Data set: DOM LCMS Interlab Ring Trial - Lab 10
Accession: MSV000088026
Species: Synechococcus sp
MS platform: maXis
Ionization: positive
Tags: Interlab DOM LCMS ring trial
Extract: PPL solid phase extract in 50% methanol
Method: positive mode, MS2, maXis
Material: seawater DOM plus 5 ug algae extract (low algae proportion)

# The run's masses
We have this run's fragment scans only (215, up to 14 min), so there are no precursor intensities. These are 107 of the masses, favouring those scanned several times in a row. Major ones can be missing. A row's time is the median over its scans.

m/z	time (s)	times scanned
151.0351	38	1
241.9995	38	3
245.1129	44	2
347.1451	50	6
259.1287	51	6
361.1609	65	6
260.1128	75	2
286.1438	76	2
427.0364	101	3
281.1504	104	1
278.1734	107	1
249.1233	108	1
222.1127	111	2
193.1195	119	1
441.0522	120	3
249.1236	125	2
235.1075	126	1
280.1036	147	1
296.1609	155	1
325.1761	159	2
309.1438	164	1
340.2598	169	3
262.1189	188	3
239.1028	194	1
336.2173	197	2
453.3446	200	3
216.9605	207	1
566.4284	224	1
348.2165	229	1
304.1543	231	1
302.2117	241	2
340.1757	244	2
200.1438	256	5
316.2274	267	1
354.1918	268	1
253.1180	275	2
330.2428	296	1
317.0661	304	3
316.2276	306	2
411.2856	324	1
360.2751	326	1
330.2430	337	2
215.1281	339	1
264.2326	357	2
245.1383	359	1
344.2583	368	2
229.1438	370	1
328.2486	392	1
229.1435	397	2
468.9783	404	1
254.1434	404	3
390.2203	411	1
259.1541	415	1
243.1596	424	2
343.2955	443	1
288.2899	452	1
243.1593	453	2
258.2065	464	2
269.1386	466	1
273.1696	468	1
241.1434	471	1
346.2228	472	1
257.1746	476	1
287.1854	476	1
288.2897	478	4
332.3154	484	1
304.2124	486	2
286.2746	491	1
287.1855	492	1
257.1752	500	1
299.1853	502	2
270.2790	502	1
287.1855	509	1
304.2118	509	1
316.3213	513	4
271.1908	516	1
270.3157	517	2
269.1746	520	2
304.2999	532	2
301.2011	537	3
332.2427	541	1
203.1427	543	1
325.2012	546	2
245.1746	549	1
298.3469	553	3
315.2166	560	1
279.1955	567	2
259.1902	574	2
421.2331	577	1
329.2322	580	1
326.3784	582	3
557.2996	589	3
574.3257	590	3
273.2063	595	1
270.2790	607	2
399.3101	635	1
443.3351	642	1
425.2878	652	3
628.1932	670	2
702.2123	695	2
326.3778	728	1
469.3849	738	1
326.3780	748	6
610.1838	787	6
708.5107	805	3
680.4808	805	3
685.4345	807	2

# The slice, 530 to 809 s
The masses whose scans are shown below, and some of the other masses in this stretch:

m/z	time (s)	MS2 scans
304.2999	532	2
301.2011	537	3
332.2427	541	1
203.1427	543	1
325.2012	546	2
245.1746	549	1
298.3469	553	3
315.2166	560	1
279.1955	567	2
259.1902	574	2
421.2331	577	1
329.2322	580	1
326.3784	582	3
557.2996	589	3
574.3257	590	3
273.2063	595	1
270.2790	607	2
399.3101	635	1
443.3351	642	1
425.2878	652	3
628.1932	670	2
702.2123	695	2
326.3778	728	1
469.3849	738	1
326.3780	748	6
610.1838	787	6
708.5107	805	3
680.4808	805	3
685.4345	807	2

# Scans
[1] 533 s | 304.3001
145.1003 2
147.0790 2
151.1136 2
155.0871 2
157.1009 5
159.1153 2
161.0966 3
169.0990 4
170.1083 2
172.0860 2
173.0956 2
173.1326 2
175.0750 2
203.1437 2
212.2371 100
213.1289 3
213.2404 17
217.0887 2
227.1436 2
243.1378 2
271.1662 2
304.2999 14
Composition C21H38N+; not identified further. Likely class: Benzene and substituted derivatives. A better scan would help confirm this.

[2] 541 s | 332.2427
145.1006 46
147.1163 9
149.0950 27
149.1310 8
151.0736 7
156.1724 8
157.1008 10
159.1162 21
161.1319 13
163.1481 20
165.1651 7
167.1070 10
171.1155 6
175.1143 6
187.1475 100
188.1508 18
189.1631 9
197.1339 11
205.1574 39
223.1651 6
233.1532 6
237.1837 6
Ion formula probably C17H34NO5+.

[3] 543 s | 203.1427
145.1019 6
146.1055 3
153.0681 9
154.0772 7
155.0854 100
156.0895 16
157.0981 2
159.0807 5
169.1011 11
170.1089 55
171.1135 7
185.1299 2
Composition C14H19O+; not identified further.

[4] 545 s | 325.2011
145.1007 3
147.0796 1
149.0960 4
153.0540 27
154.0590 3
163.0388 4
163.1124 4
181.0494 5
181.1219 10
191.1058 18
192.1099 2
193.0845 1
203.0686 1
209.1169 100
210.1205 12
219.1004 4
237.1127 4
C18H29O5+; most likely C18H28O5 as [M+H]+. No structure assigned.

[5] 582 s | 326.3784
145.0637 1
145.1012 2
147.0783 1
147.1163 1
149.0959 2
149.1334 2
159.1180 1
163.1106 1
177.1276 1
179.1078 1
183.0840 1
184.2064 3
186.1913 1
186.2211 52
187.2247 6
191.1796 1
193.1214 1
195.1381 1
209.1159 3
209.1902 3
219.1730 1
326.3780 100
Tentatively Didecyl-dimethylammonium, CCCCCCCCCC[N+](C)(C)CCCCCCCCCC or a related isomer (C22H48N, [M]+). Likely class: Organonitrogen compounds. A better scan would help confirm this.

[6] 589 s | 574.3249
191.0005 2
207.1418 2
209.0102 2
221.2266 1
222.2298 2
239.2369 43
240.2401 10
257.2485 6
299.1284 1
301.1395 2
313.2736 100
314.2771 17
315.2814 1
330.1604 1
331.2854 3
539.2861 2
A weak lead: SQMG 16:0, C25H48O11S, [M+NH4]+.

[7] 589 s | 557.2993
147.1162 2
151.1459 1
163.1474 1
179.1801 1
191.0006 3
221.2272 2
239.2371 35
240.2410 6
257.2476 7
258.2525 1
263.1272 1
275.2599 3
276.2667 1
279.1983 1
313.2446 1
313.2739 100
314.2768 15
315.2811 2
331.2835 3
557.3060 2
Elutes with scan 6, and together they fit one molecule, C25H48O11S, as [M+NH4]+ there and [M+H]+ here. A weak lead: SQMG 16:0, C25H48O11S, [M+H]+.

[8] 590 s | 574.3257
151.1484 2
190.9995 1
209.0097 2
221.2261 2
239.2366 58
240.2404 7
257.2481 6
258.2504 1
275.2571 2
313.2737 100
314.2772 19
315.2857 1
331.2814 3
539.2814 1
A weak lead: SQMG 16:0, C25H48O11S, [M+NH4]+.

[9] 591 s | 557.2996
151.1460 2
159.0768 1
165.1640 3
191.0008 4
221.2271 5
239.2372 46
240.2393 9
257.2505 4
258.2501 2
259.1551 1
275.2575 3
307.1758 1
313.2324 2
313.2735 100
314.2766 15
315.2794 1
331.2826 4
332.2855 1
Comes out with scan 6, and together they fit one molecule, C25H48O11S, as [M+NH4]+ there and [M+H]+ here. A weak lead: SQMG 16:0, C25H48O11S, [M+H]+.

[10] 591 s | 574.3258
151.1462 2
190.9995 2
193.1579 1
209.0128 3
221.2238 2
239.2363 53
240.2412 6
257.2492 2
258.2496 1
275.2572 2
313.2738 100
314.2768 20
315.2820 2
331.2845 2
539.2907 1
A weak lead: SQMG 16:0, C25H48O11S, [M+NH4]+.

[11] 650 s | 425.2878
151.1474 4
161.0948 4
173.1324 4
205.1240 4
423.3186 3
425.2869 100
Ion formula probably C24H41O6+. A better scan would help confirm this.

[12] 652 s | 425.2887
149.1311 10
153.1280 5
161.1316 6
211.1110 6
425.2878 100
Ion formula probably C24H41O6+.
Structure candidates, most likely first: CC(CCOC(=O)CCC(=O)O)CCC1(C)C(C)CCC2(C)C1CC(O)C(O)C2(C)O as [M+H-H2O]+, p=23%; CCCCCC=CCC=CCCCCCCCC(=O)OC(C)C(=O)OC(C)C(=O)O as [M+H]+, p=3%; none of these, p=74%

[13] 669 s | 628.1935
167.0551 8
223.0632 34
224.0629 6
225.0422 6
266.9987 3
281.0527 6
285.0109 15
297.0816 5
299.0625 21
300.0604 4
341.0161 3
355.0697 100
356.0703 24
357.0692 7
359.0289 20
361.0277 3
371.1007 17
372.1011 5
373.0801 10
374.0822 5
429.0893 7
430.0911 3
Reads as siloxane background ion.

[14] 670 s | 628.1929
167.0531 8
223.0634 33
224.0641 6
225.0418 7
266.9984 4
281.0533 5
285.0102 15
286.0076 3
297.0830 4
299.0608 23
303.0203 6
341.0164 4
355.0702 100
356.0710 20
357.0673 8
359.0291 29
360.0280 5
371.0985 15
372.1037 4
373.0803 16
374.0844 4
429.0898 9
Reads as siloxane background ion.

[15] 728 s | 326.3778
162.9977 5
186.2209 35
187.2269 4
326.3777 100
Likely Didecyl-dimethylammonium, CCCCCCCCCC[N+](C)(C)CCCCCCCCCC or a close isomer (C22H48N, [M]+). Likely class: Organonitrogen compounds.

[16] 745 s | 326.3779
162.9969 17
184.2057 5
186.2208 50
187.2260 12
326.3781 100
Likely Didecyl-dimethylammonium, CCCCCCCCCC[N+](C)(C)CCCCCCCCCC or a close isomer (C22H48N, [M]+). Likely class: Organonitrogen compounds.
Structure candidates for C22H48N [M]+, most likely first: Didecyl-dimethylammonium, CCCCCCCCCC[N+](C)(C)CCCCCCCCCC, p=49%; none of these, p=51%

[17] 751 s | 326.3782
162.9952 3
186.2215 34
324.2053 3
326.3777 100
Likely Didecyl-dimethylammonium, CCCCCCCCCC[N+](C)(C)CCCCCCCCCC or a close isomer (C22H48N, [M]+). Likely class: Organonitrogen compounds.

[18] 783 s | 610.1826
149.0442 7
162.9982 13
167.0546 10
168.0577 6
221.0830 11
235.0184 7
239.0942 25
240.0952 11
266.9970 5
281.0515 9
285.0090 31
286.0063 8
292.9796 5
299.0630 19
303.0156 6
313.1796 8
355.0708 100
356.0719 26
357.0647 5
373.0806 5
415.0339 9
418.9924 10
Reads as siloxane background ion.

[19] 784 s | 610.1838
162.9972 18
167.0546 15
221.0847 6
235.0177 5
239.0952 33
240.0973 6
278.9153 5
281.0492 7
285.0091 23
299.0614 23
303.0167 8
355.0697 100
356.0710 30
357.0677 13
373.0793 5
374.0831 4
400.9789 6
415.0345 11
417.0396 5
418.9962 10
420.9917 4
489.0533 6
Reads as siloxane background ion.

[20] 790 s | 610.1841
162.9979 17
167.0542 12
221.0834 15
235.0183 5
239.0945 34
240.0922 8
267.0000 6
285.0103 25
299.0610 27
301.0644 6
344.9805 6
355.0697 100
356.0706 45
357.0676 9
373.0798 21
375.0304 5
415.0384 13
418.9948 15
Reads as siloxane background ion.

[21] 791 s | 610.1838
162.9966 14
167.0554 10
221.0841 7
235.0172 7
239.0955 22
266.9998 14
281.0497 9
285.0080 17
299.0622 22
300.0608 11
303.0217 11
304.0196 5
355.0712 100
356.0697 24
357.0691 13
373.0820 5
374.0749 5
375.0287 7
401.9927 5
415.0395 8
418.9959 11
Reads as siloxane background ion.

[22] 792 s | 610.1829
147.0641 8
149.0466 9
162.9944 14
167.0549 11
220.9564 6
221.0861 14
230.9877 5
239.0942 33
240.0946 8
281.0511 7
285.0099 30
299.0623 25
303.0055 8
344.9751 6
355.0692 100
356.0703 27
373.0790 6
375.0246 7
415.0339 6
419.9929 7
Reads as siloxane background ion.

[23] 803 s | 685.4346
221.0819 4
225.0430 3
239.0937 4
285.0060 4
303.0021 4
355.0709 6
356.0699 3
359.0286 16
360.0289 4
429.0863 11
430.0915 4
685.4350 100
Reads as siloxane background ion.

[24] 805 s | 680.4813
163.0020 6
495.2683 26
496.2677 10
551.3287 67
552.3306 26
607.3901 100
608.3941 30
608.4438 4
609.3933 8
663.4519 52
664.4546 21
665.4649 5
Neutral losses: NH3 to 663.4519. Likely Tris(2,4-di-tert-butylphenyl)phosphate, CC(C)(C)c1ccc(OP(=O)(Oc2ccc(C(C)(C)C)cc2C(C)(C)C)Oc2ccc(C(C)(C)C)cc2C(C)(C)C)c(C(C)(C)C)c1 (C42H63O4P, [M+NH4]+). Likely class: Organic phosphoric acids and derivatives.
Structure candidates for C42H63O4P [M+NH4]+, most likely first: Tris(2,4-di-tert-butylphenyl)phosphate, CC(C)(C)c1ccc(OP(=O)(Oc2ccc(C(C)(C)C)cc2C(C)(C)C)Oc2ccc(C(C)(C)C)cc2C(C)(C)C)c(C(C)(C)C)c1, p=80%; none of these, p=20%

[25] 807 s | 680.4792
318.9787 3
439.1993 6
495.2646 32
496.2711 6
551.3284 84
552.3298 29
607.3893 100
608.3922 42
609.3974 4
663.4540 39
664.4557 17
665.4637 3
Likely Tris(2,4-di-tert-butylphenyl)phosphate, CC(C)(C)c1ccc(OP(=O)(Oc2ccc(C(C)(C)C)cc2C(C)(C)C)Oc2ccc(C(C)(C)C)cc2C(C)(C)C)c(C(C)(C)C)c1 (C42H63O4P, [M+NH4]+). Likely class: Organic phosphoric acids and derivatives.
Structure candidates for C42H63O4P [M+NH4]+, most likely first: Tris(2,4-di-tert-butylphenyl)phosphate, CC(C)(C)c1ccc(OP(=O)(Oc2ccc(C(C)(C)C)cc2C(C)(C)C)Oc2ccc(C(C)(C)C)cc2C(C)(C)C)c(C(C)(C)C)c1, p=80%; none of these, p=20%

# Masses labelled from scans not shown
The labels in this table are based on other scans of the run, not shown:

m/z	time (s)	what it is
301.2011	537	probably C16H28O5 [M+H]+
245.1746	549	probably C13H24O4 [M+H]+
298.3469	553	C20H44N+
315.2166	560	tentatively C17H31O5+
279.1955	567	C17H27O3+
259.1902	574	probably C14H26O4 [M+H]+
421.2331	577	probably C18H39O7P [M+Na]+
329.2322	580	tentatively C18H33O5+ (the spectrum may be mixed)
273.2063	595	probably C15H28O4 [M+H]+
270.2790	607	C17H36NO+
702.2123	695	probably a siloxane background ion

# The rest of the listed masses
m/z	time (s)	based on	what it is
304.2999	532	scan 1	probably C21H38N+
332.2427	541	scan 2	tentatively C17H34NO5+
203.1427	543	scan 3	C14H19O+
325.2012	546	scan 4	probably C18H28O5 [M+H]+
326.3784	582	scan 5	tentatively Didecyl-dimethylammonium or an isomer, C22H48N [M]+, usually a lab contaminant
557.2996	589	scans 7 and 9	tentatively SQMG 16:0, C25H48O11S [M+H]+
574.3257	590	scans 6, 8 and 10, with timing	probably [M+NH4]+ of the molecule that gives 557.2996 (tentatively SQMG 16:0)
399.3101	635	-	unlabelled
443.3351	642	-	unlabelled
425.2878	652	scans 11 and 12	tentatively C24H41O6+
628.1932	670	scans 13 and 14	probably a siloxane background ion
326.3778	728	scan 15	likely Didecyl-dimethylammonium or an isomer, C22H48N [M]+, usually a lab contaminant
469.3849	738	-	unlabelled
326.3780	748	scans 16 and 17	likely Didecyl-dimethylammonium or an isomer, C22H48N [M]+, usually a lab contaminant
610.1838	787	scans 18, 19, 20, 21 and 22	probably a siloxane background ion
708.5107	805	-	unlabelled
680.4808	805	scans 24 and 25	likely Tris(2,4-di-tert-butylphenyl)phosphate, C42H63O4P [M+NH4]+, usually a lab contaminant
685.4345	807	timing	probably [M+Na]+ of the molecule that gives 680.4808 (likely Tris(2,4-di-tert-butylphenyl)phosphate), usually a lab contaminant

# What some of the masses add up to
- At 589 s, 2 masses probably come from one molecule, tentatively SQMG 16:0 (C25H48O11S): 557.2996 [M+H]+ and 574.3257 [M+NH4]+.
- At 805 s, 2 masses probably come from one molecule, likely Tris(2,4-di-tert-butylphenyl)phosphate (C42H63O4P), usually a lab contaminant: 680.4808 [M+NH4]+ and 685.4345 [M+Na]+.